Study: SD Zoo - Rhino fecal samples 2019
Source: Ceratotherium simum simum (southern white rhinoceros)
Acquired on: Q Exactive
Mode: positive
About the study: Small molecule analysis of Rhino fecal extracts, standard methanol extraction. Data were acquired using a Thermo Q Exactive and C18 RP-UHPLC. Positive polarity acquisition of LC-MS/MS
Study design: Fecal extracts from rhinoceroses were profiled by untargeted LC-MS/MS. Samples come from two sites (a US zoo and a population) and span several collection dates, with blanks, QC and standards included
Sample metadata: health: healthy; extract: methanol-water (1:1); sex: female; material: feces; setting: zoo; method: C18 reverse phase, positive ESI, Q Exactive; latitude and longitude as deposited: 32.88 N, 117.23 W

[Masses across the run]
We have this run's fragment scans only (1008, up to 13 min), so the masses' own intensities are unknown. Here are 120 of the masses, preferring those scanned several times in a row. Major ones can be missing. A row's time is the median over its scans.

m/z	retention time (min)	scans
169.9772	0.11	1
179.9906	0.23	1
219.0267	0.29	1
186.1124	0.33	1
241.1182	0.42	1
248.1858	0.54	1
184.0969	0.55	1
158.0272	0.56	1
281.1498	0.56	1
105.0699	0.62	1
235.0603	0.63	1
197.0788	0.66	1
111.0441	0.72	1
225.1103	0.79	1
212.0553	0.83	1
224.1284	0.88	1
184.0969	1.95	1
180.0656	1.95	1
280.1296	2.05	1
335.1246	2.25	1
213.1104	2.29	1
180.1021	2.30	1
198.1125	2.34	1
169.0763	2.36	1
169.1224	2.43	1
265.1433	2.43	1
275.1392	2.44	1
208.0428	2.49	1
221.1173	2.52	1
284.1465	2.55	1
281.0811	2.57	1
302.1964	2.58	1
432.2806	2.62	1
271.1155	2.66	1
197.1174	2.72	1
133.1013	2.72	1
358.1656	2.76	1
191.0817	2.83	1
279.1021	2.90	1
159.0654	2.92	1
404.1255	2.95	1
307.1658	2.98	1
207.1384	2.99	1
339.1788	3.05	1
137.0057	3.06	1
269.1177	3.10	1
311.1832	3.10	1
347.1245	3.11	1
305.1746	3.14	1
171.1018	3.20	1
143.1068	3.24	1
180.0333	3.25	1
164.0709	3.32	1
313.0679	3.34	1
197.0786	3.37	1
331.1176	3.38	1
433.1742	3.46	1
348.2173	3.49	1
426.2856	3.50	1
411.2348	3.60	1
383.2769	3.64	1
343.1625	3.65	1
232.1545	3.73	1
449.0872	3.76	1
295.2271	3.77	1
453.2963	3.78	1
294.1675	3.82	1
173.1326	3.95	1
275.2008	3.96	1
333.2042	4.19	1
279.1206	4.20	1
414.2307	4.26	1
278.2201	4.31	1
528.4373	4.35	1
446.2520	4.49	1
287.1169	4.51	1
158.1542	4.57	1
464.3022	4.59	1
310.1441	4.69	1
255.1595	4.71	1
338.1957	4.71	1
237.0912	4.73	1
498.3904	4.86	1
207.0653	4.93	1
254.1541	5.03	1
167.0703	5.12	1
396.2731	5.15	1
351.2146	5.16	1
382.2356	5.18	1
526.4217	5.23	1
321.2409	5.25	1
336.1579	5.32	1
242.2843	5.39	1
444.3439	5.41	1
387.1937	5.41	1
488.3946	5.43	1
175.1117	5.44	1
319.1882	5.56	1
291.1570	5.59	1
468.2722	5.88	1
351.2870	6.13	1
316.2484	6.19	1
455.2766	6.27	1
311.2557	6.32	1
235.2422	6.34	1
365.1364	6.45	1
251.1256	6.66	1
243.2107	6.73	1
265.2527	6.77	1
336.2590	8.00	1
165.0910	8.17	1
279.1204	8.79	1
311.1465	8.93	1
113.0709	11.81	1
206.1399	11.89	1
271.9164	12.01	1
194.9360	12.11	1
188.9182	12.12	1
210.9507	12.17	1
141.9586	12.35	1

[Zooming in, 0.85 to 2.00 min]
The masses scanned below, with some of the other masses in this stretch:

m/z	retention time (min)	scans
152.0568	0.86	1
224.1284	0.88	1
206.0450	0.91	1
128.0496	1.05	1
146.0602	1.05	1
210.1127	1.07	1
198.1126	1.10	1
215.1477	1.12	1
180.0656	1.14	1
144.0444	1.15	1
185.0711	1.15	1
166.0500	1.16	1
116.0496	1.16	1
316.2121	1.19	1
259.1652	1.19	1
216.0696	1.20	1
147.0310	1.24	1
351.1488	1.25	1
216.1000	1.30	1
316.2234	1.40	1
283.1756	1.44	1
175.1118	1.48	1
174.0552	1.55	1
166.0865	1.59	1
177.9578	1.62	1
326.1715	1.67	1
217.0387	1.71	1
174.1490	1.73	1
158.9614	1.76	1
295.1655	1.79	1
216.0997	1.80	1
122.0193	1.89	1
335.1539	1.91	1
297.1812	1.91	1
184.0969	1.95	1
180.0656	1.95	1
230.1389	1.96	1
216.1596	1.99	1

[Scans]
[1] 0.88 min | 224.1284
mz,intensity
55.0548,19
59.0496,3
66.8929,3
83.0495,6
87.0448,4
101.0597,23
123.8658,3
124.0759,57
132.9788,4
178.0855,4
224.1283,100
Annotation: The ion is C12H18NO3+. Estimated probability 1.00.
Annotated peaks: m/z 55.0548 C4H7+; m/z 59.0496 C3H7O+; m/z 83.0495 C5H7O+; m/z 87.0448 C4H7O2+; m/z 101.0597 C5H9O2+; m/z 124.0759 C7H10NO+; m/z 178.0855 C10H12NO2+ (C2H6O lost); m/z 224.1283 C12H18NO3+ (precursor)

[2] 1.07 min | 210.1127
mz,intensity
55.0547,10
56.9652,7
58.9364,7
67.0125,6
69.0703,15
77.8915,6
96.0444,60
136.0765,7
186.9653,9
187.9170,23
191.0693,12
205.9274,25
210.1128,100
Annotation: The ion is C11H16NO3+. Estimated probability 1.00.
Possible structures for C11H15NO3 [M+H]+ (probability): 6-(4-oxo-1-pyridinyl)hexanoic acid, O=C(O)CCCCCn1ccc(=O)cc1 0.43; 6-pyridin-3-yloxyhexanoic acid, O=C(O)CCCCCOc1cccnc1 0.09; none of these 0.48
Annotated peaks: m/z 55.0547 C4H7+; m/z 69.0703 C5H9+; m/z 96.0444 C5H6NO+; m/z 136.0765 C8H10NO+ (C3H6O2 lost); m/z 210.1128 C11H16NO3+ (precursor)

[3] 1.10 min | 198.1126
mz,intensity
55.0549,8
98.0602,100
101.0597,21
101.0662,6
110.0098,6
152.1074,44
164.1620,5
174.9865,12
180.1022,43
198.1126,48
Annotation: The ion is C10H16NO3+. Estimated probability 1.00.
Possible structures for C10H15NO3 [M+H]+ (probability): 5-(pent-4-ynoylamino)pentanoic acid, C#CCCC(=O)NCCCCC(=O)O 0.24; none of these 0.76
Annotated peaks: m/z 55.0549 C4H7+; m/z 98.0602 C5H8NO+; m/z 101.0597 C5H9O2+ (C5H7NO lost); m/z 152.1074 C9H14NO+ (CH2O2 lost); m/z 180.1022 C10H14NO2+ (H2O lost); m/z 198.1126 C10H16NO3+ (precursor)

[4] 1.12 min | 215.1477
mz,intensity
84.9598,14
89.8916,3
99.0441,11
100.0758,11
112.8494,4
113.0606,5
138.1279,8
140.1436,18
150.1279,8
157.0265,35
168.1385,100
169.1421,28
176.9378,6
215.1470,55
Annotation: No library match. No confident formula.

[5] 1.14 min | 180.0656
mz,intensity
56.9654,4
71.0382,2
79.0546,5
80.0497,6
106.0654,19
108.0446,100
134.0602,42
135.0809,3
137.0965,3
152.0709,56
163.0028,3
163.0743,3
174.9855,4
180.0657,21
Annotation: The ion is C9H10NO3+. Estimated probability 1.00.
Possible structures (probability): 2-[2-formyl-5-(hydroxymethyl)pyrrol-1-yl]propanoic acid, CC(C(=O)O)n1c(C=O)ccc1CO as [M+H-H2O]+ (in silico) 0.17; CC1C(=O)OCc2ccc(C=O)n21 as [M+H]+ 0.04; none of these 0.79
Annotated peaks: m/z 79.0546 C6H7+; m/z 80.0497 C5H6N+; m/z 106.0654 C7H8N+ (C2H2O3 lost); m/z 108.0446 C6H6NO+ (C3H4O2 lost); m/z 134.0602 C8H8NO+ (CH2O2 lost); m/z 152.0709 C8H10NO2+ (CO lost); m/z 180.0657 C9H10NO3+ (precursor)

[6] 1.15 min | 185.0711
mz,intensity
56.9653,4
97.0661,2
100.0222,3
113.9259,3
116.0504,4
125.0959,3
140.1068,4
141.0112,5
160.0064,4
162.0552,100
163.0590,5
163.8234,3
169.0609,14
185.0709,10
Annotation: Tentative composition C11H9N2O+. This ion alone may not settle the call. Much of the strong signal is not assigned to this ion.

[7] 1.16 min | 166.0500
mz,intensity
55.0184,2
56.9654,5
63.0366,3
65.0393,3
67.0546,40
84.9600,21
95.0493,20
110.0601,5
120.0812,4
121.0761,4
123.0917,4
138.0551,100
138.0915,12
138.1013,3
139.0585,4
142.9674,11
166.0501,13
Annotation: The ion is C8H8NO3+. Estimated probability 0.98.
Annotated peaks: m/z 67.0546 C5H7+ (C3HNO3 lost); m/z 95.0493 C6H7O+ (C2HNO2 lost); m/z 110.0601 C6H8NO+ (C2O2 lost); m/z 138.0551 C7H8NO2+ (CO lost); m/z 166.0501 C8H8NO3+ (precursor)

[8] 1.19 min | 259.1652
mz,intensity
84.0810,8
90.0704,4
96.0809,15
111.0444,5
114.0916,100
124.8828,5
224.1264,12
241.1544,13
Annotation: Likely formula C12H22N2O4 ([M+H]+, ion C12H23N2O4+). Estimated probability 0.97.
Possible structures for C12H22N2O4 [M+H]+ (probability): NC(=O)CCCCCNC(=O)CCCCC(=O)O (in silico) 0.15; none of these 0.85
Annotated peaks: m/z 84.0810 C5H10N+; m/z 96.0809 C6H10N+; m/z 111.0444 C6H7O2+; m/z 114.0916 C6H12NO+; m/z 241.1544 C12H21N2O3+ (H2O lost)

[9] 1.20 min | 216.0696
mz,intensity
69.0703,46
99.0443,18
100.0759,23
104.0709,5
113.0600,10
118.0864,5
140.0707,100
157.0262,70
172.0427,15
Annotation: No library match. No confident formula. Small ions: 140.0707 C7H10NO2+, 113.0600 C6H9O2+, 100.0759 C5H10NO+, 99.0443 C5H7O2+, 69.0703 C5H9+.

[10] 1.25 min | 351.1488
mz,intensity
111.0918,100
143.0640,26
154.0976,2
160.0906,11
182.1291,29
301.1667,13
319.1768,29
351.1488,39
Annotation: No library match. Tentative formulas, best first: C16H23N4O3S+ 0.89. If right, neutral C16H22N4O3S, [M+H]+. Assuming C16H23N4O3S+: fragment formulas: 319.1768 C16H23N4O3+, 301.1667 C16H21N4O2+, 182.1291 C9H16N3O+, 160.0906 C6H14N3S+, 143.0640 C6H11N2S+, 111.0918 C6H11N2+.

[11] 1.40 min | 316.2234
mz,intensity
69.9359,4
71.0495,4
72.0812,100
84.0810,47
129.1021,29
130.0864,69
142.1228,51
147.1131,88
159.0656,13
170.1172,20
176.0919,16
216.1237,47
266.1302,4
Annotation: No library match. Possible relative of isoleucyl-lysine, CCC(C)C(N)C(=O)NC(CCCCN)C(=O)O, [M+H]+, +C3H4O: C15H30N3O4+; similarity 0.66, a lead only. Tentative formulas, best first: C15H30N3O4+ 0.81. If right, neutral C15H29N3O4, [M+H]+. Assuming C15H30N3O4+: fragment formulas: 216.1237 C10H18NO4+, 176.0919 C7H14NO4+, 170.1172 C9H16NO2+, 159.0656 C7H11O4+, 147.1131 C6H15N2O2+, 142.1228 C8H16NO+, 130.0864 C6H12NO2+, 129.1021 C6H13N2O+, 84.0810 C5H10N+, 72.0812 C4H10N+.

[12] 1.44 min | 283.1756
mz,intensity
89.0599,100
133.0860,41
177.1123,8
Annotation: Likely Hexaethylene glycol, OCCOCCOCCOCCOCCOCCO (C12H26O7, [M+H]+). Estimated probability 0.83. Class: Organooxygen compounds.
Possible structures for C12H26O7 [M+H]+ (probability): Hexaethylene glycol, OCCOCCOCCOCCOCCOCCO 0.83; none of these 0.17
Annotated peaks: m/z 89.0599 C4H9O2+ (piece *CCOCCO); m/z 133.0860 C6H13O3+ (piece *CCOCCOCCO); m/z 177.1123 C8H17O4+ (piece *CCOCCOCCOCCO)

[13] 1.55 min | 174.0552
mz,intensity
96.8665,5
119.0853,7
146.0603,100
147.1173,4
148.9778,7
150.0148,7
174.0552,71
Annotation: The ion is C10H8NO2+. Estimated probability 1.00.
Possible structures (probability): (2-oxo-2,3-dihydro-1H-indol-3-yl)acetic acid, O=C(O)CC1C(O)=Nc2ccccc21 as [M+H-H2O]+ 0.26; N-Phenylmaleimide, O=C1C=CC(=O)N1c1ccccc1 as [M+H]+ 0.04; none of these 0.70
Annotated peaks: m/z 146.0603 C9H8NO+ (CO lost); m/z 174.0552 C10H8NO2+ (precursor)

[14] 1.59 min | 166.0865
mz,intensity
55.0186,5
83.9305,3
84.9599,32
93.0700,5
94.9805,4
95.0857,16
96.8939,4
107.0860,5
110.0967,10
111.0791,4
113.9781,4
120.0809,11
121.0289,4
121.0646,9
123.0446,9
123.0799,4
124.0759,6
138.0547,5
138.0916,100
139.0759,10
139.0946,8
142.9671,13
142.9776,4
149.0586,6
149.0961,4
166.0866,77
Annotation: The ion is C9H12NO2+. Estimated probability 0.99.
Annotated peaks: m/z 55.0186 C3H3O+; m/z 93.0700 C7H9+ (C2H3NO2 lost); m/z 95.0857 C7H11+ (C2HNO2 lost); m/z 107.0860 C8H11+ (CHNO2 lost); m/z 110.0967 C7H12N+ (C2O2 lost); m/z 120.0809 C8H10N+ (CH2O2 lost); m/z 121.0289 C7H5O2+ (C2H7N lost); m/z 121.0646 C8H9O+ (CH3NO lost); m/z 123.0446 C7H7O2+ (C2H5N lost); m/z 123.0799 C8H11O+ (HNCO lost); m/z 124.0759 C7H10NO+ (C2H2O lost); m/z 138.0547 C7H8NO2+ (C2H4 lost); m/z 138.0916 C8H12NO+ (CO lost); m/z 139.0759 C8H11O2+ (HCN lost); m/z 166.0866 C9H12NO2+ (precursor)

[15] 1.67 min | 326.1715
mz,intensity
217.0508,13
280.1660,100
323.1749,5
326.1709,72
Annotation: Tentative composition C15H24N3O5+. Estimated probability 0.79.
Annotated peaks: m/z 280.1660 C14H22N3O3+ (CH2O2 lost); m/z 326.1709 C15H24N3O5+ (precursor)

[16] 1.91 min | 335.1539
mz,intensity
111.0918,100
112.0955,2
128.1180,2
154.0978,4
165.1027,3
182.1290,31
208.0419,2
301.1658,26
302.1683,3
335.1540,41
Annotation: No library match. Tentative formulas, best first: C16H23N4O2S+ 0.79. If right, neutral C16H22N4O2S, [M+H]+. Assuming C16H23N4O2S+: peaks explained: 301.1658 C16H21N4O2+, 182.1290 C9H16N3O+, 111.0918 C6H11N2+. Losses from the precursor: H2S to 301.1658.

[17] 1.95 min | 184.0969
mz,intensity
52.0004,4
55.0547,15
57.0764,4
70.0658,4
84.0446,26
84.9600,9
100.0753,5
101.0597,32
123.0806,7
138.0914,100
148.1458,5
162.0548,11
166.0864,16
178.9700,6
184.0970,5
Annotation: The ion is C9H14NO3+. Estimated probability 1.00.
Annotated peaks: m/z 55.0547 C4H7+; m/z 84.0446 C4H6NO+; m/z 100.0753 C5H10NO+ (C4H4O2 lost); m/z 101.0597 C5H9O2+ (C4H5NO lost); m/z 123.0806 C8H11O+ (CH3NO2 lost); m/z 138.0914 C8H12NO+ (CH2O2 lost); m/z 166.0864 C9H12NO2+ (H2O lost); m/z 184.0970 C9H14NO3+ (precursor)

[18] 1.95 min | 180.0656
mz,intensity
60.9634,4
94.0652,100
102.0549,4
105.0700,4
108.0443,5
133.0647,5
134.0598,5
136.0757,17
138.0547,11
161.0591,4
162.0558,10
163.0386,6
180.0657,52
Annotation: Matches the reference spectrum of 4-Acetamidobenzoic acid. Formula C9H9NO3, ion [M+H]+, structure CC(=O)Nc1ccc(C(=O)O)cc1. (Benzene and substituted derivatives).
Annotated peaks: m/z 94.0652 C6H8N+ (C3H2O3 lost); m/z 134.0598 C8H8NO+ (CH2O2 lost); m/z 136.0757 C8H10NO+ (CO2 lost); m/z 138.0547 C7H8NO2+ (C2H2O lost); m/z 162.0558 C9H8NO2+ (H2O lost); m/z 180.0657 C9H10NO3+ (precursor)

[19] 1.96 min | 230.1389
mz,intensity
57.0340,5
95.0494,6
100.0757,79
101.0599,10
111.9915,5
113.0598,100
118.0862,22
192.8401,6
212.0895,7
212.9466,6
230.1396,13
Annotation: The ion is C11H20NO4+. Estimated probability 1.00.
Annotated peaks: m/z 57.0340 C3H5O+; m/z 95.0494 C6H7O+; m/z 100.0757 C5H10NO+; m/z 101.0599 C5H9O2+; m/z 113.0598 C6H9O2+; m/z 118.0862 C5H12NO2+; m/z 230.1396 C11H20NO4+ (precursor)

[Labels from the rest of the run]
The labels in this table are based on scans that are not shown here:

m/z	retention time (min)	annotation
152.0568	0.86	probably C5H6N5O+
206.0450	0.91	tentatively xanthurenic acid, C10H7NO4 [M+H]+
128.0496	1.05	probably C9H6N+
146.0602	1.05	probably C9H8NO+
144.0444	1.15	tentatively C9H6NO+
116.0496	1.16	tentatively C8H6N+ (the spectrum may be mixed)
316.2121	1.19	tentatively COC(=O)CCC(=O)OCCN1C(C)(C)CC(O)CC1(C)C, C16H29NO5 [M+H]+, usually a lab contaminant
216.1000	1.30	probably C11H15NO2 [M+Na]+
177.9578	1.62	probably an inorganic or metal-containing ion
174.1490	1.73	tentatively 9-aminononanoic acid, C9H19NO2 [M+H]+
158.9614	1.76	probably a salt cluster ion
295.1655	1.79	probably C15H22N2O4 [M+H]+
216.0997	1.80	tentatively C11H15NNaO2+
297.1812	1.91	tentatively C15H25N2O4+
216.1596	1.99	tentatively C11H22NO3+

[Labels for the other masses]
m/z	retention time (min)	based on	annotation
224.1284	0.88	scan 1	C12H18NO3+
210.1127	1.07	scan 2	C11H16NO3+
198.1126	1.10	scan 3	C10H16NO3+
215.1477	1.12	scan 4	unknown
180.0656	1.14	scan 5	C9H10NO3+
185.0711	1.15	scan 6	tentatively C11H9N2O+ (the spectrum may be mixed)
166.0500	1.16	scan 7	C8H8NO3+
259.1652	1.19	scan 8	probably C12H22N2O4 [M+H]+
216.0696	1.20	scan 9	unknown
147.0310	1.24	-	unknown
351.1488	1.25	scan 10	unknown
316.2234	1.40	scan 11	unknown
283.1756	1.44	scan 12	likely Hexaethylene glycol, C12H26O7 [M+H]+, usually a lab contaminant
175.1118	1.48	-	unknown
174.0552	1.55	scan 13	C10H8NO2+
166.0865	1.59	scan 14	C9H12NO2+
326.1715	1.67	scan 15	tentatively C15H24N3O5+
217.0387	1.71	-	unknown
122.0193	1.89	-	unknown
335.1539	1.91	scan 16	unknown
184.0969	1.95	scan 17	C9H14NO3+
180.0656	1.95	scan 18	putatively 4-Acetamidobenzoic acid, C9H9NO3 [M+H]+
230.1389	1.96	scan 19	C11H20NO4+